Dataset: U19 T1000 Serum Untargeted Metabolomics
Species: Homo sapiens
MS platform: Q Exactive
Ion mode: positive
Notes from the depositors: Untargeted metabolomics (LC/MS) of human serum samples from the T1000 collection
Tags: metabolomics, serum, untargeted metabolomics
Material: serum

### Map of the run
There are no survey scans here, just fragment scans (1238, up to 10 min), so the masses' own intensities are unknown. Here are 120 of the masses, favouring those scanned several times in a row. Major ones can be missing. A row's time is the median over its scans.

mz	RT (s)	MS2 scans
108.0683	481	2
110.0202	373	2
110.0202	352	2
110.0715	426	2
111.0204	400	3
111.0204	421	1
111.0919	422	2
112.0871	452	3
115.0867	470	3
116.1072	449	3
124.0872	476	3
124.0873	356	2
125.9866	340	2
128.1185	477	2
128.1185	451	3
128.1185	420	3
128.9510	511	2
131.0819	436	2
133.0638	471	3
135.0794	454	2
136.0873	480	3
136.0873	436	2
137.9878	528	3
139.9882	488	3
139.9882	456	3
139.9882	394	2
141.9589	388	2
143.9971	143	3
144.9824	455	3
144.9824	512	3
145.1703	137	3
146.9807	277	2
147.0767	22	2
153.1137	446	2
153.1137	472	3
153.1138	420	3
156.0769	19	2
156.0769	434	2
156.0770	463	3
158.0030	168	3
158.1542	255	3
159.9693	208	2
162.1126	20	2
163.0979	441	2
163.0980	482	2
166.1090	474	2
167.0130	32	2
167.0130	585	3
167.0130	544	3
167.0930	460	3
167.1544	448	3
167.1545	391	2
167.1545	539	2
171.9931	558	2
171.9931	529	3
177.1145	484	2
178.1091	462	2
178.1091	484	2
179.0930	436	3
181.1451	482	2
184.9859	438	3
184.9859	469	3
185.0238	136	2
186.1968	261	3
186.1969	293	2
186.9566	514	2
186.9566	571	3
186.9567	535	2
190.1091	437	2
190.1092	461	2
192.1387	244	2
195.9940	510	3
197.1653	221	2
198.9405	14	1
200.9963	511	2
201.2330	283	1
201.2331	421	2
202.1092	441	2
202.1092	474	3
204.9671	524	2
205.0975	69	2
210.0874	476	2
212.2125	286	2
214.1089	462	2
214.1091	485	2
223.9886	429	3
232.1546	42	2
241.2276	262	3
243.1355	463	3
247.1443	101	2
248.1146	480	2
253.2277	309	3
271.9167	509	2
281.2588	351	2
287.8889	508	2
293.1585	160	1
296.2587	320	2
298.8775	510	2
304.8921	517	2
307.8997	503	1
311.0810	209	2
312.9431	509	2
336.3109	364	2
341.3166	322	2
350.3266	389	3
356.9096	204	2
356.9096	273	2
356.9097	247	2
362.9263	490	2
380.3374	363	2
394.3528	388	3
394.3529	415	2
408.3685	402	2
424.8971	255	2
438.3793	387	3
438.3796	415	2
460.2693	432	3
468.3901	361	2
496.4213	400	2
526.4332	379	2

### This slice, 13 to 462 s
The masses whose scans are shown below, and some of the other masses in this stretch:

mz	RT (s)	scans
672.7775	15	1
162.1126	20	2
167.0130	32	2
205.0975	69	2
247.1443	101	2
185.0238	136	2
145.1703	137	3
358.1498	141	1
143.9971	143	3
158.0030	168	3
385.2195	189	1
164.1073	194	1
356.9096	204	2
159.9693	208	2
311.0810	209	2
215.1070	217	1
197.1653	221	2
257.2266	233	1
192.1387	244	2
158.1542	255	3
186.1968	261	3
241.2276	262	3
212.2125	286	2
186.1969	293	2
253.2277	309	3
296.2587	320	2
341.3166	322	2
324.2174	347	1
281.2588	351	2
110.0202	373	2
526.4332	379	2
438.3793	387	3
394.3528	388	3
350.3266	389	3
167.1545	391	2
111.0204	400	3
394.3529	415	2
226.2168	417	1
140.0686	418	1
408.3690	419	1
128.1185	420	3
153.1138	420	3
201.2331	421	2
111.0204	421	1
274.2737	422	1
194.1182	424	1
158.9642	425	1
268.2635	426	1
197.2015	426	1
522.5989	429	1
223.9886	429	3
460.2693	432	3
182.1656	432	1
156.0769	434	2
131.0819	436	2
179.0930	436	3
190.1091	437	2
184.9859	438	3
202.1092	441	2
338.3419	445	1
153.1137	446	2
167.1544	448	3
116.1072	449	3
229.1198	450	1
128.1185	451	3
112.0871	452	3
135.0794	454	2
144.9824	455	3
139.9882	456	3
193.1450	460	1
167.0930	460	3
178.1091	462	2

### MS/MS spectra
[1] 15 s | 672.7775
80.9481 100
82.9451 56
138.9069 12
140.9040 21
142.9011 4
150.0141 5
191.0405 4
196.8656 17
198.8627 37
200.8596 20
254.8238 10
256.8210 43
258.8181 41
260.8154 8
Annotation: Reads as inorganic or metal-containing ion. Estimated probability 0.80.

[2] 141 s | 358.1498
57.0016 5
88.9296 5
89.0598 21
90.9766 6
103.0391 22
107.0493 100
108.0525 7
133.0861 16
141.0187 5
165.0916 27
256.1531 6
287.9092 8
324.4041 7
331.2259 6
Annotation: Ion C16H24NO8+, likely [M+NH4]+ of C16H20O8; structure open. Estimated probability 0.88.
Annotated peaks: 89.0598 = C4H9O2+; 103.0391 = C4H7O3+; 107.0493 = C7H7O+; 133.0861 = C6H13O3+; 141.0187 = C6H5O4+; 165.0916 = C10H13O2+
Ranked candidates for C16H20O8 [M+NH4]+: CC(=O)CCc1ccc(OC2OC(C(=O)O)C(O)C(O)C2O)cc1 (in silico), p=20%; other, p=80%

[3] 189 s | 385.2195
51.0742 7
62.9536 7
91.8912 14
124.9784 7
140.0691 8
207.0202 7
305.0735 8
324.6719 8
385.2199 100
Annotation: Ion formula probably C18H34NaO7+. Another ion of the same compound would help confirm this.

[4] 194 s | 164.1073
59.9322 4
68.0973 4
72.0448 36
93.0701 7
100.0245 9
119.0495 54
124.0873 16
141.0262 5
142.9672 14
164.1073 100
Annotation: Ion C10H14NO+, likely [M+H]+ of C10H13NO; structure open. Estimated probability 0.98.
Annotated peaks: 72.0448 = C3H6NO+ loss of C7H8; 93.0701 = C7H9+ loss of C3H5NO; 119.0495 = C8H7O+ loss of C2H7N; 164.1073 = C10H14NO+ (precursor)
Ranked candidates for C10H13NO [M+H]+: n,n,3-trimethylbenzamide, Cc1cccc(C(=O)N(C)C)c1, p=10%; N,N-dimethylcyclohepta-1,3,6-triene-1-carboxamide, CN(C)C(=O)C1=CC=CCC=C1, p=9%; N,N,4-trimethylbenzamide, Cc1ccc(C(=O)N(C)C)cc1, p=6%; N,N,2-trimethylbenzamide, Cc1ccccc1C(=O)N(C)C, p=6%; other, p=69%

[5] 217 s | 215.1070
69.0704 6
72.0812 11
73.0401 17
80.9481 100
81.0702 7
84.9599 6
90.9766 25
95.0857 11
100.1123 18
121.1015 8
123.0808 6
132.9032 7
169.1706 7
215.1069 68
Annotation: Ion formula probably C14H15O2+. Another ion of the same compound would help confirm this. Much of the strong signal is not assigned to this ion.

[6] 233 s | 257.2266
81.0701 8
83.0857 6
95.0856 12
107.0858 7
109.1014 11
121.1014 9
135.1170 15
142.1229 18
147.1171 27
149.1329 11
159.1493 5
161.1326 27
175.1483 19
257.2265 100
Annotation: The ion is C19H29+. Estimated probability 1.00.
Annotated peaks: 81.0701 = C6H9+; 83.0857 = C6H11+; 95.0856 = C7H11+; 107.0858 = C8H11+; 109.1014 = C8H13+; 121.1014 = C9H13+; 135.1170 = C10H15+; 147.1171 = C11H15+; 149.1329 = C11H17+; 161.1326 = C12H17+ loss of C7H12; 175.1483 = C13H19+ loss of C6H10; 257.2265 = C19H29+ (precursor)

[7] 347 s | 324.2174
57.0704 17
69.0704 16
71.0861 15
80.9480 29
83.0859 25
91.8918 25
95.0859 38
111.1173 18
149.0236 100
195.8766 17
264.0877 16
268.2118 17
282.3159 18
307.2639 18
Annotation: The ion is C18H30NO4+. Estimated probability 0.94.
Annotated peaks: 57.0704 = C4H9+; 69.0704 = C5H9+; 71.0861 = C5H11+; 83.0859 = C6H11+; 95.0859 = C7H11+; 111.1173 = C8H15+; 149.0236 = C8H5O3+

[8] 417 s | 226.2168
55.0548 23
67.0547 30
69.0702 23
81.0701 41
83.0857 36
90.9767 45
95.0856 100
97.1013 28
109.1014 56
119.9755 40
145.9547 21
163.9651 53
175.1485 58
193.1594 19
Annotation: Ion formula probably C14H28NO+. The call may need more than this one scan. Estimated probability 0.55.
Annotated peaks: 55.0548 = C4H7+; 67.0547 = C5H7+; 69.0702 = C5H9+; 81.0701 = C6H9+; 83.0857 = C6H11+; 95.0856 = C7H11+; 97.1013 = C7H13+; 109.1014 = C8H13+

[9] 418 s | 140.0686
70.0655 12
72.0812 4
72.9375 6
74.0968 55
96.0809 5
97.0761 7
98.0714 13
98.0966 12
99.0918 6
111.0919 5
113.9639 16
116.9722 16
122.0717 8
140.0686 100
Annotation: Ion formula probably C5H11NNaO2+. The call may need more than this one scan.

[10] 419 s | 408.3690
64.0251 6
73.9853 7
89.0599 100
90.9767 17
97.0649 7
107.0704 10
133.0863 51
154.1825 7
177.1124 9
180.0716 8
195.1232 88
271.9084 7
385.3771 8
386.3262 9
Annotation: Ion C22H50NO5+, likely [M+NH4]+ of C22H46O5; structure open. Estimated probability 0.82.
Annotated peaks: 97.0649 = C6H9O+; 107.0704 = C4H11O3+; 195.1232 = C8H19O5+
Ranked candidates for C22H46O5 [M+NH4]+: 2-[2-[2-(2-tetradecoxyethoxy)ethoxy]ethoxy]ethanol, CCCCCCCCCCCCCCOCCOCCOCCOCCO, p=30%; CCCCCCCCCCCCC(C)OCCOCCOCCOCCO (in silico), p=3%; other, p=67%

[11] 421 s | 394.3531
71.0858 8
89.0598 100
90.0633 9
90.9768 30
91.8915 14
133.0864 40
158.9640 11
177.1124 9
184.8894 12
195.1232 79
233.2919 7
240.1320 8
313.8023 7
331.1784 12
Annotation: Ion C21H48NO5+, likely [M+NH4]+ of C21H44O5; structure open. Estimated probability 0.89. Class: Organooxygen compounds. This scan alone may not settle the call.
Annotated peaks: 71.0858 = C5H11+; 195.1232 = C8H19O5+
Ranked candidates for C21H44O5 [M+NH4]+: 2-[2-[2-(2-tridecoxyethoxy)ethoxy]ethoxy]ethanol, CCCCCCCCCCCCCOCCOCCOCCOCCO, p=14%; CCCCCCCCCCCC(C)OCCOCCOCCOCCO (in silico), p=3%; other, p=83%

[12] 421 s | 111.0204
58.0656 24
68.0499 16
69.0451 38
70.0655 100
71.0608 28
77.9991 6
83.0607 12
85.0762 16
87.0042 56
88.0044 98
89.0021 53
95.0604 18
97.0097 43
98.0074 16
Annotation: Not annotated.

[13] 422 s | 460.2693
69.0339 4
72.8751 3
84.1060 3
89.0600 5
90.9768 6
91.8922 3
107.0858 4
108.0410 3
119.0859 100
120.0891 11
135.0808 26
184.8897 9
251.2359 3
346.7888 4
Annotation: Ion formula probably C26H38NO6+. This scan alone may not settle the call. Estimated probability 0.70.
Annotated peaks: 119.0859 = C9H11+; 135.0808 = C9H11O+

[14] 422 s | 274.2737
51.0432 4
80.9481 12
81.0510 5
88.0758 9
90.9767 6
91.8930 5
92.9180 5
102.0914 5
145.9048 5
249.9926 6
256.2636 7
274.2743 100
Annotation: The ion is C16H36NO2+. This scan alone may not settle the call.

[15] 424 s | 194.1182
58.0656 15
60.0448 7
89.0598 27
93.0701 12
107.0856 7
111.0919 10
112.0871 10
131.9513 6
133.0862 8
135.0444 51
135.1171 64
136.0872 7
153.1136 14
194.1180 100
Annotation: Ion formula probably C11H16NO2+. This scan alone may not settle the call. Estimated probability 0.78.
Annotated peaks: 58.0656 = C3H8N+; 60.0448 = C2H6NO+; 93.0701 = C7H9+; 107.0856 = C8H11+ loss of C3H5NO2; 135.0444 = C8H7O2+ loss of C3H9N; 135.1171 = C10H15+ loss of CHNO2; 194.1180 = C11H16NO2+ (precursor)
Ranked candidates: (3-carboxyphenyl)methyl-trimethylazanium, C[N+](C)(C)Cc1cccc(C(=O)O)c1 as [M]+, p=24%; (4-carboxyphenyl)methyl-trimethylazanium, C[N+](C)(C)Cc1ccc(C(=O)O)cc1 as [M]+, p=13%; 1,3-Benzodioxolylbutanamine, CCC(N)Cc1ccc2c(c1)OCO2 as [M+H]+, p=5%; other, p=58%

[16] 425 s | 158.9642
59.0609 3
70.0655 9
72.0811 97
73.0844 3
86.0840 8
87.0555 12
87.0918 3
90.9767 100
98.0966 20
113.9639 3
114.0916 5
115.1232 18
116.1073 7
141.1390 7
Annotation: Reads as salt cluster ion. This scan alone may not settle the call. Estimated probability 0.78.

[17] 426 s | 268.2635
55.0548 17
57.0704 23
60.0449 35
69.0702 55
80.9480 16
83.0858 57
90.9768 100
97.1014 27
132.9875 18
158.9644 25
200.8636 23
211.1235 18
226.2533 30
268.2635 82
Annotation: Ion formula probably C17H34NO+. Estimated probability 0.80.
Annotated peaks: 55.0548 = C4H7+; 57.0704 = C4H9+; 60.0449 = C2H6NO+; 69.0702 = C5H9+; 83.0858 = C6H11+; 97.1014 = C7H13+; 226.2533 = C15H32N+ loss of C2H2O; 268.2635 = C17H34NO+ (precursor)
Ranked candidates for C17H33NO [M+H]+: N-[(E)-pentadec-2-enyl]acetamide, CCCCCCCCCCCCC=CCNC(C)=O, p=35%; other, p=65%

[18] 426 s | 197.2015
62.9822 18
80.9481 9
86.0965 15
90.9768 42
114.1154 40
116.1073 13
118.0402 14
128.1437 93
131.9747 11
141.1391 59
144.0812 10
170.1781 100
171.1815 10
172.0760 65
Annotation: Ion formula probably C12H25N2+. Another ion of the same compound would help confirm this. Estimated probability 0.86.
Annotated peaks: 86.0965 = C5H12N+; 128.1437 = C8H18N+ loss of C4H7N; 141.1391 = C8H17N2+ loss of C4H8

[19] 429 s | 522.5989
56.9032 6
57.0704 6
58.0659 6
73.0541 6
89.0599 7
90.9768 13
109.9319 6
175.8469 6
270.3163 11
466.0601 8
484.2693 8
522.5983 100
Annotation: The ion is C36H76N+. This scan alone may not settle the call.

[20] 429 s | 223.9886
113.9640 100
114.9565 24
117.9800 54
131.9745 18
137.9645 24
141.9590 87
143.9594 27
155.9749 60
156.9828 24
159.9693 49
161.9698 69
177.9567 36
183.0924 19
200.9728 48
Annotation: Reads as inorganic or metal-containing ion. Estimated probability 0.80.

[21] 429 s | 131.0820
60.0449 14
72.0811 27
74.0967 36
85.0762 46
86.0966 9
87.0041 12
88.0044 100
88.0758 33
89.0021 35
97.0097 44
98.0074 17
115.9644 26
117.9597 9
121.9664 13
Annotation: Ion C5H11N2O2+, likely [M+H]+ of C5H10N2O2; structure open. Much of the strong signal is not assigned to this ion.

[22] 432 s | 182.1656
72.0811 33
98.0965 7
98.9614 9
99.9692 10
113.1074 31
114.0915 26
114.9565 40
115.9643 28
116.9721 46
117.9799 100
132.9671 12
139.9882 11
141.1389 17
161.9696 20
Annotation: Ion formula probably C10H20N3+. The call may need more than this one scan. Much of the strong signal is not assigned to this ion.

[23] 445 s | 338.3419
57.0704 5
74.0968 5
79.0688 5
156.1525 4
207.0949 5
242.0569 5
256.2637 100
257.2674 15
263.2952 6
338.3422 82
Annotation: The ion is C22H44NO+. Estimated probability 0.95.
Annotated peaks: 57.0704 = C4H9+; 74.0968 = C4H12N+; 256.2637 = C16H34NO+ loss of C6H10; 338.3422 = C22H44NO+ (precursor)
Ranked candidates for C22H43NO [M+H]+: N-cyclohexylhexadecanamide, CCCCCCCCCCCCCCCC(=O)NC1CCCCC1, p=27%; other, p=73%

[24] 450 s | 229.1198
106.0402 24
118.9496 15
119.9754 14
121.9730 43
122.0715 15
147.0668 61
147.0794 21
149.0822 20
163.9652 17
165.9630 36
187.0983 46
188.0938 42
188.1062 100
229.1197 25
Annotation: Ion formula probably C11H13N6+. This scan alone may not settle the call. Estimated probability 0.81.
Annotated peaks: 106.0402 = C5H4N3+; 122.0715 = C6H8N3+; 147.0668 = C7H7N4+ loss of C4H6N2; 147.0794 = C8H9N3+•; 149.0822 = C7H9N4+ loss of C4H4N2; 187.0983 = C10H11N4+ loss of CH2N2; 188.0938 = C9H10N5+ loss of C2H3N; 188.1062 = C10H12N4+•; 229.1197 = C11H13N6+ (precursor)

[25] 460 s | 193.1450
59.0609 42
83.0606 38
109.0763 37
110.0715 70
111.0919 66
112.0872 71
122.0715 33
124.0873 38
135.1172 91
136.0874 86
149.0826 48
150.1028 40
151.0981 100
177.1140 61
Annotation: The ion is C10H17N4+. Another ion of the same compound would help confirm this. Estimated probability 0.98.
Annotated peaks: 59.0609 = C2H7N2+; 83.0606 = C4H7N2+; 109.0763 = C6H9N2+ loss of C4H8N2; 110.0715 = C5H8N3+ loss of C5H9N; 111.0919 = C6H11N2+ loss of C4H6N2; 112.0872 = C5H10N3+ loss of C5H7N; 122.0715 = C6H8N3+ loss of C4H9N; 124.0873 = C6H10N3+ loss of C4H7N; 136.0874 = C7H10N3+ loss of C3H7N; 149.0826 = C7H9N4+ loss of C3H8; 150.1028 = C8H12N3+ loss of C2H5N; 151.0981 = C7H11N4+ loss of C3H6

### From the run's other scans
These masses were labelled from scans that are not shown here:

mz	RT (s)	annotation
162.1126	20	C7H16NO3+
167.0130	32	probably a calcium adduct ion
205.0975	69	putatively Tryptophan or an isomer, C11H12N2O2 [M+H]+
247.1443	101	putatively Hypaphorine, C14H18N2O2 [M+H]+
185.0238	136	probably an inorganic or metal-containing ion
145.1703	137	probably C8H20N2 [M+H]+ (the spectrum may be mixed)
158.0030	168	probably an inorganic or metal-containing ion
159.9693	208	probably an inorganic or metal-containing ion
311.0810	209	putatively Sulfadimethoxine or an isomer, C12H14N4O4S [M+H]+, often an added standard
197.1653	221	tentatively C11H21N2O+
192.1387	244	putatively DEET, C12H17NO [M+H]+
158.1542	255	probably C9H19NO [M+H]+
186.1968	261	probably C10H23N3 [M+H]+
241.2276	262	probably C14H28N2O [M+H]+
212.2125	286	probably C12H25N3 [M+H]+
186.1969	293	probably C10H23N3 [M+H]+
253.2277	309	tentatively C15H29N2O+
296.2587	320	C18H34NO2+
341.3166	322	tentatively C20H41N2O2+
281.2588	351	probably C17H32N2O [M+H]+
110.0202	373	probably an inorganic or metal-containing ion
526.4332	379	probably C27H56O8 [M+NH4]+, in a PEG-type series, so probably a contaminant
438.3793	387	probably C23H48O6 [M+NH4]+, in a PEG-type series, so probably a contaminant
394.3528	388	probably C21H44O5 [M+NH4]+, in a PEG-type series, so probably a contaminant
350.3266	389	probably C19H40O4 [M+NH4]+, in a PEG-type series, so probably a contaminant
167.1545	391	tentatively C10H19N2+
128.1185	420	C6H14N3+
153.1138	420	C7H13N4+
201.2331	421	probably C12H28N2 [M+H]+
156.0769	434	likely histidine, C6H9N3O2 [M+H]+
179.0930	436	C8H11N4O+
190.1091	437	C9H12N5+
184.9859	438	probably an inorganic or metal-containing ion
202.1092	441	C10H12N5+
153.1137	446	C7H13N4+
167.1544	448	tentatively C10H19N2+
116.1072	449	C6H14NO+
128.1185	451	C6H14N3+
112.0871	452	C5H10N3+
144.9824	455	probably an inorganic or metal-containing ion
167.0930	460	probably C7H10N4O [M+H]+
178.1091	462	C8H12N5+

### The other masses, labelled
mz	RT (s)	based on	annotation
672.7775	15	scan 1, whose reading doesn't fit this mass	not assigned
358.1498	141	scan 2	probably C16H20O8 [M+NH4]+
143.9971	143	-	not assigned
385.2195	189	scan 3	tentatively C18H34NaO7+
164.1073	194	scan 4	probably C10H13NO [M+H]+
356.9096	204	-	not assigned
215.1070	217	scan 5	tentatively C14H15O2+ (the spectrum may be mixed)
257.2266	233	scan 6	C19H29+
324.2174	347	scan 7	C18H30NO4+
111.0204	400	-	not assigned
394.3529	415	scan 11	probably C21H44O5 [M+NH4]+
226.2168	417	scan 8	tentatively C14H28NO+
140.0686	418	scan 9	tentatively C5H11NNaO2+
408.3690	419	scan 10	probably C22H46O5 [M+NH4]+
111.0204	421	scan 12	not assigned
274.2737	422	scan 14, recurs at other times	probably C16H36NO2+ (perhaps background, or a peak's tail)
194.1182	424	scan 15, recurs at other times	tentatively C11H16NO2+ (perhaps background, or a peak's tail)
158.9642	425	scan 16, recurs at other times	probably a salt cluster ion (perhaps background, or a peak's tail)
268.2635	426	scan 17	tentatively C17H34NO+
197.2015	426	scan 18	tentatively C12H25N2+
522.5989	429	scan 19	probably C36H76N+
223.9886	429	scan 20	probably an inorganic or metal-containing ion
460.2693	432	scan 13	tentatively C26H38NO6+
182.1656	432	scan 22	tentatively C10H20N3+ (the spectrum may be mixed)
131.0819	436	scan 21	probably C5H10N2O2 [M+H]+ (the spectrum may be mixed)
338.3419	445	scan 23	C22H44NO+
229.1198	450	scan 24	tentatively C11H13N6+
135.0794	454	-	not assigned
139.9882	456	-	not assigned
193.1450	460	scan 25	probably C10H17N4+